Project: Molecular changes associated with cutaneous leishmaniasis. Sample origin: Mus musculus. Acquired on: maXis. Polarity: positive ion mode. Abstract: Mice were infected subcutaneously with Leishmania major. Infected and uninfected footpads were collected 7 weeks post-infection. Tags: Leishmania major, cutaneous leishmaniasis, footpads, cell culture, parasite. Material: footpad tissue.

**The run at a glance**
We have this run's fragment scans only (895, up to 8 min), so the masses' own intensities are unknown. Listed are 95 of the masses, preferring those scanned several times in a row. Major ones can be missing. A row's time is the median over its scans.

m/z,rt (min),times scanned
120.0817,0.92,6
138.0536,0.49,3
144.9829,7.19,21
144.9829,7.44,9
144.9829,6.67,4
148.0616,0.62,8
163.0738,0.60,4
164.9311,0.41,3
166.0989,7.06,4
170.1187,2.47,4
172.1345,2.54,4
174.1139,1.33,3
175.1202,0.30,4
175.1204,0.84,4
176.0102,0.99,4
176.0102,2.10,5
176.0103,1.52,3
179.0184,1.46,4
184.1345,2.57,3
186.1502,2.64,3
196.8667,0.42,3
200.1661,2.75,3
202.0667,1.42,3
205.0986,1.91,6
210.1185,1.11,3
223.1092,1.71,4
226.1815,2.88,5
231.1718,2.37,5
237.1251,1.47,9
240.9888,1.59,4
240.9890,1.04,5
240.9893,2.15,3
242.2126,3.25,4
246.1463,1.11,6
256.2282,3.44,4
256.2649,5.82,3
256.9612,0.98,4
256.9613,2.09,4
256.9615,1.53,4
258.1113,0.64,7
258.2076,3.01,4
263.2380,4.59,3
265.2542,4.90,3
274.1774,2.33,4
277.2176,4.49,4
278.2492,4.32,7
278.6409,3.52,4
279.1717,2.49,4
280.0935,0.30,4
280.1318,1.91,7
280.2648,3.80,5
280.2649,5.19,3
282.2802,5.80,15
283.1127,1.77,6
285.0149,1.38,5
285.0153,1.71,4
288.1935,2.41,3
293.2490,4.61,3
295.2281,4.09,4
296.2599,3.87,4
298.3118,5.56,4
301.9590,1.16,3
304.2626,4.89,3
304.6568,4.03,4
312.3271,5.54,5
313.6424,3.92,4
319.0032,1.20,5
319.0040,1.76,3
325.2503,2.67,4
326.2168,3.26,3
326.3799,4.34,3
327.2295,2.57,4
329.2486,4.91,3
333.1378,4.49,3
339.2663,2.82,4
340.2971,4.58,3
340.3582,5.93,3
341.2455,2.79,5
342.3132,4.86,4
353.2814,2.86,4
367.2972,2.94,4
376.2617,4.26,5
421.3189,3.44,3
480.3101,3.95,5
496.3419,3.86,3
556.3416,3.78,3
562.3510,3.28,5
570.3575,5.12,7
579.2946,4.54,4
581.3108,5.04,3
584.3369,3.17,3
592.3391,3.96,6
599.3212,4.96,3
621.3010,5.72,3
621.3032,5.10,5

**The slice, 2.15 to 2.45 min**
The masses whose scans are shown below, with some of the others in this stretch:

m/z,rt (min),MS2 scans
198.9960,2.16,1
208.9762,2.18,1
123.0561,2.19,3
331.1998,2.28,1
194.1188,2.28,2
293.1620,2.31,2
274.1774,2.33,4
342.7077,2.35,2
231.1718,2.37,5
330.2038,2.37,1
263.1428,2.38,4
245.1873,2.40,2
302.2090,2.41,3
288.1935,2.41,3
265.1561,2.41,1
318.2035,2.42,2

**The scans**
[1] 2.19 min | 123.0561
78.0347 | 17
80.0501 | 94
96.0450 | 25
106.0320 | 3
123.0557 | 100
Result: The ion is C6H7N2O+.
Fragment ions: 78.0347: C5H4N+ | 80.0501: C5H6N+ | 96.0450: C5H6NO+ | 123.0557: C6H7N2O+ (precursor)

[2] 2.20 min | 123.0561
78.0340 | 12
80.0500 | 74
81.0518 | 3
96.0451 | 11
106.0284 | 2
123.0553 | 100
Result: The ion is C6H7N2O+. Class: Pyridines and derivatives.
Fragment ions: 78.0340: C5H4N+ | 80.0500: C5H6N+ | 96.0451: C5H6NO+ | 123.0553: C6H7N2O+ (precursor)

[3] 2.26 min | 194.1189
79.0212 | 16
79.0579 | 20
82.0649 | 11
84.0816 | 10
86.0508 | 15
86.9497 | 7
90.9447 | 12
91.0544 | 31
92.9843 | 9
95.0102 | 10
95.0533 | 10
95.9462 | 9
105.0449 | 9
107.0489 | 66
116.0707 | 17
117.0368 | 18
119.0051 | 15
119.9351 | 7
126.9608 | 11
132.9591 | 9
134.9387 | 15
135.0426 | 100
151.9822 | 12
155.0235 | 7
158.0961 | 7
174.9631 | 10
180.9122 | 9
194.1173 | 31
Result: Ion C11H16NO2+, likely [M+H]+ of C11H15NO2; structure open.
Fragment ions: 82.0649: C5H8N+ | 84.0816: C5H10N+ | 91.0544: C7H7+ | 107.0489: C7H7O+ | 116.0707: C5H10NO2+ | 135.0426: C8H7O2+ | 158.0961: C11H12N+ | 194.1173: C11H16NO2+ (precursor)

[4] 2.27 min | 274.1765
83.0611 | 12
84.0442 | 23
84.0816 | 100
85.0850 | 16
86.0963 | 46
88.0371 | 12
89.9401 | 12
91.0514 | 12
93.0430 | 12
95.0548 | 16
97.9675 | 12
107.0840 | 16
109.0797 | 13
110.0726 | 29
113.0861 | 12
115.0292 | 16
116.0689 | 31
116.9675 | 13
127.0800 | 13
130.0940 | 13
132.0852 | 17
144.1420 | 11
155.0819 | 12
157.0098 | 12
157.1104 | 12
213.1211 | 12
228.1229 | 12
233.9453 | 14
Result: Tentative composition C12H24N3O4+. A better scan would help confirm this.
Fragment ions: 83.0611: C4H7N2+ | 84.0442: C4H6NO+ | 84.0816: C5H10N+ | 86.0963: C5H12N+ | 91.0514: C2H7N2O2+ | 107.0840: C8H11+ | 116.0689: C5H10NO2+ | 155.0819: C7H11N2O2+ | 228.1229: C11H18NO4+

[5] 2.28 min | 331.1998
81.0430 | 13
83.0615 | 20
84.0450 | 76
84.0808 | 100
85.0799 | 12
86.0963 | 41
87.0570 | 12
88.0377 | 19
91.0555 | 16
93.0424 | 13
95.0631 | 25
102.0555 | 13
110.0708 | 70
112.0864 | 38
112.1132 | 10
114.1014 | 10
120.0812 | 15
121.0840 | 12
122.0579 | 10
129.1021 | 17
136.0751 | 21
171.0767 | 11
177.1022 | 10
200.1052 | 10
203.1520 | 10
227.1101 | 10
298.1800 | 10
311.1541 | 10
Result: Low-mass fragments fit 112.1132 C7H14N+, 102.0555 C4H8NO2+, 88.0377 C3H6NO2+, 87.0570 C3H7N2O+, 86.0963 C5H12N+, 84.0808 C5H10N+, 83.0615 C4H7N2+. Commonly read as 86.0963 (leucine or isoleucine immonium), 84.0808 (lysine or pipecolate immonium), though other structures fit. No confident formula. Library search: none.

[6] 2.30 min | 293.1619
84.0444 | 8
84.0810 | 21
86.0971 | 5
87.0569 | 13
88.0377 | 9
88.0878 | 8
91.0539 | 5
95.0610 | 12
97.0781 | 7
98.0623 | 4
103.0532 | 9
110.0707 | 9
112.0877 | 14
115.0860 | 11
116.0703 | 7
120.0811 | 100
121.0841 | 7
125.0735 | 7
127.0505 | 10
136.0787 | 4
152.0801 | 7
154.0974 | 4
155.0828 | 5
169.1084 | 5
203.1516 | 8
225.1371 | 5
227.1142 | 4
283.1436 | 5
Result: Low-mass fragments fit 116.0703 C5H10NO2+, 115.0860 C5H11N2O+, 97.0781 C5H9N2+, 88.0878 C3H10N3+, 88.0377 C3H6NO2+, 87.0569 C3H7N2O+, 84.0810 C5H10N+. Commonly read as 84.0810 (lysine or pipecolate immonium), though other structures fit. Tentative formulas, best first: C14H21N4O3+ 0.14. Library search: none.

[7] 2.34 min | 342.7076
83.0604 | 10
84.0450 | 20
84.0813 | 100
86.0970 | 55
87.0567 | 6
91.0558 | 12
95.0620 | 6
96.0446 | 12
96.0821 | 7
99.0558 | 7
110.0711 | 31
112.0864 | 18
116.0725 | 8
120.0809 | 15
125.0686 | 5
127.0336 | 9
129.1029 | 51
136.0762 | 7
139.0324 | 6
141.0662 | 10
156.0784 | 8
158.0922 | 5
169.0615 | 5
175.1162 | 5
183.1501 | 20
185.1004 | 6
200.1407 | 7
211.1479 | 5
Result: Low-mass fragments fit 116.0725 C5H10NO2+, 96.0821 C6H10N+, 95.0620 C5H7N2+, 87.0567 C3H7N2O+, 86.0970 C5H12N+, 84.0813 C5H10N+. Commonly read as 86.0970 (leucine or isoleucine immonium), 84.0813 (lysine or pipecolate immonium), though other structures fit. No confident formula. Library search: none.

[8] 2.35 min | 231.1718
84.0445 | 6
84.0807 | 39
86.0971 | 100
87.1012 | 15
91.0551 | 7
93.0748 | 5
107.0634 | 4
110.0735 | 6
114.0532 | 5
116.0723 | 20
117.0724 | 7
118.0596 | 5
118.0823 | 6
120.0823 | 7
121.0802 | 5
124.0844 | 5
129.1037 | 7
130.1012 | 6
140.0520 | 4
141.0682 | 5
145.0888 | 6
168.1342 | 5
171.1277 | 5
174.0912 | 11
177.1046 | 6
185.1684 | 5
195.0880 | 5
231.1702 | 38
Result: Ion C11H23N2O3+, likely [M+H]+ of C11H22N2O3; structure open.
Chance of each structure for C11H22N2O3 [M+H]+: H-Ile-Val-OH, CCC(C)C(N)C(=O)NC(C(=O)O)C(C)C: 0.10 | Leucylvaline, CC(C)CC(N)C(=O)NC(C(=O)O)C(C)C: 0.06 | none of these: 0.84
Fragment ions: 84.0445: C4H6NO+ | 84.0807: C5H10N+ | 86.0971: C5H12N+ | 91.0551: C7H7+ | 116.0723: C5H10NO2+ | 120.0823: C8H10N+ | 129.1037: C6H13N2O+ | 231.1702: C11H23N2O3+ (precursor)

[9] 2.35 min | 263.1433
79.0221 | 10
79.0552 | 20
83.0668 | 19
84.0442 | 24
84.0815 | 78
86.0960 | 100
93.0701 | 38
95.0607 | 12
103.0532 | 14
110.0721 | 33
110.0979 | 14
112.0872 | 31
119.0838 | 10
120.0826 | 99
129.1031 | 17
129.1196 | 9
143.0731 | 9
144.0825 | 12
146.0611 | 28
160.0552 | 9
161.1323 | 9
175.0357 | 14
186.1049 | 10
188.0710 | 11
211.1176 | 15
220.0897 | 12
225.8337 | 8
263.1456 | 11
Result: Low-mass fragments fit 110.0979 C7H12N+, 86.0960 C5H12N+, 84.0815 C5H10N+, 79.0552 C6H7+. Commonly read as 86.0960 (leucine or isoleucine immonium), 84.0815 (lysine or pipecolate immonium), though other structures fit. Tentative formulas, best first: C11H23N2O3S+ 0.17. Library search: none.

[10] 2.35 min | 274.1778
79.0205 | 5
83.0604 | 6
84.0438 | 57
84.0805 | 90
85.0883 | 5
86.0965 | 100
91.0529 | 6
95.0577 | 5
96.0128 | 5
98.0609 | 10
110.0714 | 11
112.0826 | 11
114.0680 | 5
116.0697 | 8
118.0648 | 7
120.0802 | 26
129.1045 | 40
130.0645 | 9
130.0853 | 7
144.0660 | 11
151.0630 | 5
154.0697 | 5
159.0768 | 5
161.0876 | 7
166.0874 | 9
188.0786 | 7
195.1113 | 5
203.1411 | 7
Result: Tentative composition C12H24N3O4+. Class: Carboxylic acids and derivatives.
Fragment ions: 83.0604: C4H7N2+ | 84.0438: C4H6NO+ | 84.0805: C5H10N+ | 86.0965: C5H12N+ | 91.0529: C7H7+ | 98.0609: C5H8NO+ | 110.0714: C5H8N3+ | 116.0697: C5H10NO2+ | 118.0648: C8H8N+ | 120.0802: C8H10N+ | 130.0645: C9H8N+ | 130.0853: C6H12NO2+ | 144.0660: C6H10NO3+ | 159.0768: C6H11N2O3+ | 166.0874: C9H12NO2+ | 195.1113: C10H15N2O2+ | 203.1411: C9H19N2O3+

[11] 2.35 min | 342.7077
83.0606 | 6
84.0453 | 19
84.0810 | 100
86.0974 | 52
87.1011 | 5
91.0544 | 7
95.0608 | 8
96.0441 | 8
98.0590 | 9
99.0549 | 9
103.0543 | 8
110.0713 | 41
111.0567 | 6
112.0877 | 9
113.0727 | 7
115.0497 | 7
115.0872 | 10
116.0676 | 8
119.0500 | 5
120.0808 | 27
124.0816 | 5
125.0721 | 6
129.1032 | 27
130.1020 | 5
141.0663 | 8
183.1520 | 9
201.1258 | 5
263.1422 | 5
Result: Low-mass fragments fit 115.0872 C5H11N2O+, 113.0727 C5H9N2O+, 111.0567 C5H7N2O+, 86.0974 C5H12N+, 84.0810 C5H10N+, 84.0453 C4H6NO+. Commonly read as 86.0974 (leucine or isoleucine immonium), 84.0810 (lysine or pipecolate immonium), 84.0453 (glutamate or glutamine fragment), though other structures fit. No confident formula. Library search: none.

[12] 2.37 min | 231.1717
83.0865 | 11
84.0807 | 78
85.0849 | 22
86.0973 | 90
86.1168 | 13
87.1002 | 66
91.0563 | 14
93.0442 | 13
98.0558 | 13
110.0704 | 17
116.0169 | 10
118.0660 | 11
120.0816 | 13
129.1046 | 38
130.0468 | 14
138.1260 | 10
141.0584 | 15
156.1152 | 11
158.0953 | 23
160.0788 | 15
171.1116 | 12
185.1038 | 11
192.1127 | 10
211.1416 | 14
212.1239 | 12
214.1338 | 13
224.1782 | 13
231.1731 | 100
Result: The ion is C11H23N2O3+. A better scan would help confirm this.

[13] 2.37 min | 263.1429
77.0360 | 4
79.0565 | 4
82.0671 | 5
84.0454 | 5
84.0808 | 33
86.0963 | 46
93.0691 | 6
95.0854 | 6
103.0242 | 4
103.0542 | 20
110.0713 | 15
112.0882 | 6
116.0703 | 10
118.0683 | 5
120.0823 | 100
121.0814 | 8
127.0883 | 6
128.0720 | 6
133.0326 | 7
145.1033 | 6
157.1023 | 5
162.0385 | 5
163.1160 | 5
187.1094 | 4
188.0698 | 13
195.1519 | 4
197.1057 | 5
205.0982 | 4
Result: Tentative formulas, best first: C11H23N2O3S+ 0.57. If right, neutral C11H22N2O3S, [M+H]+. Under C11H23N2O3S+: fragments: 195.1519 C11H19N2O+, 163.1160 C8H19OS+, 145.1033 C8H17S+, 133.0326 C5H9O2S+, 128.0720 C6H10NO2+, 127.0883 C6H11N2O+, 121.0814 C4H13N2S+, 120.0823 C8H10N+, 118.0683 C5H12NS+, 116.0703 C5H10NO2+, 103.0542 C8H7+, 95.0854 C7H11+, 93.0691 C7H9+, 86.0963 C5H12N+, 84.0808 C5H10N+, 84.0454 C4H6NO+, 82.0671 C5H8N+. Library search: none.

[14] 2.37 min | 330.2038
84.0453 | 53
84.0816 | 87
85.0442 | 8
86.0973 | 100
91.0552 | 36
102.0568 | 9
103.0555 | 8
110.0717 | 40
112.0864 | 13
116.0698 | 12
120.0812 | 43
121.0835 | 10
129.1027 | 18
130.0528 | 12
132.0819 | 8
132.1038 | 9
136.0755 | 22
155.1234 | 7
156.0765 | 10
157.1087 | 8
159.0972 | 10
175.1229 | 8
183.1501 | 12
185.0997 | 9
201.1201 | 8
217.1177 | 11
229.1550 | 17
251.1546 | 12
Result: Low-mass fragments fit 132.1038 C6H14NO2+, 116.0698 C5H10NO2+, 102.0568 C4H8NO2+, 86.0973 C5H12N+, 84.0816 C5H10N+, 84.0453 C4H6NO+. Commonly read as 86.0973 (leucine or isoleucine immonium), 84.0816 (lysine or pipecolate immonium), 84.0453 (glutamate or glutamine fragment), though other structures fit. Tentative formulas, best first: C15H28N3O5+ 0.15. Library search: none.

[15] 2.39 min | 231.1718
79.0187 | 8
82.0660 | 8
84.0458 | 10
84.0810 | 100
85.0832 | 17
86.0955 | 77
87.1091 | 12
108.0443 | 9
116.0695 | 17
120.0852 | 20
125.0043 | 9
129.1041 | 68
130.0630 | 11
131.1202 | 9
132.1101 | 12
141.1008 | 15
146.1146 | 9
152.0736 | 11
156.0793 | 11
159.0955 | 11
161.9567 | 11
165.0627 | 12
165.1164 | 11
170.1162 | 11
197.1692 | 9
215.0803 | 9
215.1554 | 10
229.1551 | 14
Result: Ion C11H23N2O3+, likely [M+H]+ of C11H22N2O3; structure open. A better scan would help confirm this.
Chance of each structure for C11H22N2O3 [M+H]+: H-Ile-Val-OH, CCC(C)C(N)C(=O)NC(C(=O)O)C(C)C: 0.09 | Leucylvaline, CC(C)CC(N)C(=O)NC(C(=O)O)C(C)C: 0.05 | none of these: 0.86
Fragment ions: 79.0187: C5H3O+ | 82.0660: C5H8N+ | 84.0458: C4H6NO+ | 84.0810: C5H10N+ | 86.0955: C5H12N+ | 108.0443: C6H6NO+ | 116.0695: C5H10NO2+ | 129.1041: C6H13N2O+ | 141.1008: C7H13N2O+ | 170.1162: C9H16NO2+

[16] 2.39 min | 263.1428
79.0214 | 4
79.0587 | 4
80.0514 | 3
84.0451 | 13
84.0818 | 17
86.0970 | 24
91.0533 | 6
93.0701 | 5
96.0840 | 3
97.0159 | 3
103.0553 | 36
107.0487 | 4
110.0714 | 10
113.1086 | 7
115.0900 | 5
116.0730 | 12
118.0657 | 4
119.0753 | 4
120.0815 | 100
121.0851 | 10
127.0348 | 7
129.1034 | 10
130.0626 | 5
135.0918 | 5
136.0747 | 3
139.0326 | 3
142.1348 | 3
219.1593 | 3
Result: Low-mass fragments fit 113.1086 C6H13N2+, 86.0970 C5H12N+, 84.0818 C5H10N+, 84.0451 C4H6NO+. Commonly read as 86.0970 (leucine or isoleucine immonium), 84.0818 (lysine or pipecolate immonium), though other structures fit. Tentative formulas, best first: C11H23N2O3S+ 0.28. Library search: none.

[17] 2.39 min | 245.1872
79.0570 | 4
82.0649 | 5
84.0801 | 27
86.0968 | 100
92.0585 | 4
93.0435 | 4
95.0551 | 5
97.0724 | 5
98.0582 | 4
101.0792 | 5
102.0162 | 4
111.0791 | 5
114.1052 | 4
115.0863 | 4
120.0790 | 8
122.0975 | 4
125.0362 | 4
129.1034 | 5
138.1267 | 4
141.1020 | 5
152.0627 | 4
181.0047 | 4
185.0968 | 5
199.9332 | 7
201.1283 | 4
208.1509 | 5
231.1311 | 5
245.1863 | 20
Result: Ion C12H25N2O3+, likely [M+H]+ of C12H24N2O3; structure open.
Chance of each structure for C12H24N2O3 [M+H]+: Leucylleucine, CC(C)CC(N)C(=O)NC(CC(C)C)C(=O)O: 0.08 | H-Leu-Ile-OH, CCC(C)C(NC(=O)C(N)CC(C)C)C(=O)O: 0.04 | none of these: 0.88
Fragment ions: 82.0649: C5H8N+ | 84.0801: C5H10N+ | 86.0968: C5H12N+ | 93.0435: C5H5N2+ | 111.0791: C7H11O+ | 115.0863: C5H11N2O+ | 129.1034: C6H13N2O+ | 138.1267: C9H16N+ | 141.1020: C7H13N2O+ | 245.1863: C12H25N2O3+ (precursor)

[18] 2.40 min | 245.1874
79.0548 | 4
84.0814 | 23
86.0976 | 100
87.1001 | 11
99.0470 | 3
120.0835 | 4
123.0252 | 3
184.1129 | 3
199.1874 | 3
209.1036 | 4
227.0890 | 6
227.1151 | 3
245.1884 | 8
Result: Ion C12H25N2O3+, likely [M+H]+ of C12H24N2O3; structure open. A better scan would help confirm this.
Fragment ions: 79.0548: C6H7+ | 84.0814: C5H10N+ | 86.0976: C5H12N+ | 245.1884: C12H25N2O3+ (precursor)

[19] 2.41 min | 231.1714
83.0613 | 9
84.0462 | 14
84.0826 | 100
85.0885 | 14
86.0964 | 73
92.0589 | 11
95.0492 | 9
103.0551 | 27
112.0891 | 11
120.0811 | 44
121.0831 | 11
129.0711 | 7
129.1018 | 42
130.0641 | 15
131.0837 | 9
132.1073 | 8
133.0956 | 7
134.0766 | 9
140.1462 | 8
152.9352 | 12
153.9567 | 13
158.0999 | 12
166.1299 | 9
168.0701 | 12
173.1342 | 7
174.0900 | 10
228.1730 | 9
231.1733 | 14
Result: Ion C11H23N2O3+, likely [M+H]+ of C11H22N2O3; structure open. A better scan would help confirm this.
Chance of each structure for C11H22N2O3 [M+H]+: H-Ile-Val-OH, CCC(C)C(N)C(=O)NC(C(=O)O)C(C)C: 0.09 | Leucylvaline, CC(C)CC(N)C(=O)NC(C(=O)O)C(C)C: 0.05 | none of these: 0.86
Fragment ions: 83.0613: C4H7N2+ | 84.0462: C4H6NO+ | 84.0826: C5H10N+ | 86.0964: C5H12N+ | 95.0492: C6H7O+ | 103.0551: C8H7+ | 120.0811: C8H10N+ | 129.1018: C6H13N2O+ | 133.0956: C5H13N2O2+ | 231.1733: C11H23N2O3+ (precursor)

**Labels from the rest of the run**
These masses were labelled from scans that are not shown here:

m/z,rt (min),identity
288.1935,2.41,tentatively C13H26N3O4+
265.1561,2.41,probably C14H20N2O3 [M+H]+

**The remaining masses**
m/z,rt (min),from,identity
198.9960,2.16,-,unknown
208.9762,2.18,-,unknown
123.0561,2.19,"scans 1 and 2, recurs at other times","C6H7N2O+ (perhaps background, or a peak's tail)"
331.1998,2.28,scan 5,unknown
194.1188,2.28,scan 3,probably C11H15NO2 [M+H]+
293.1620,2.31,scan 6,unknown
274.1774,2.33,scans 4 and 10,tentatively C12H24N3O4+
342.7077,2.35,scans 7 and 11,unknown
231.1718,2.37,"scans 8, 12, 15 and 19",probably C11H22N2O3 [M+H]+
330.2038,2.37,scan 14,unknown
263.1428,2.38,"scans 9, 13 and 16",unknown
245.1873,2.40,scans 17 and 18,probably C12H24N2O3 [M+H]+
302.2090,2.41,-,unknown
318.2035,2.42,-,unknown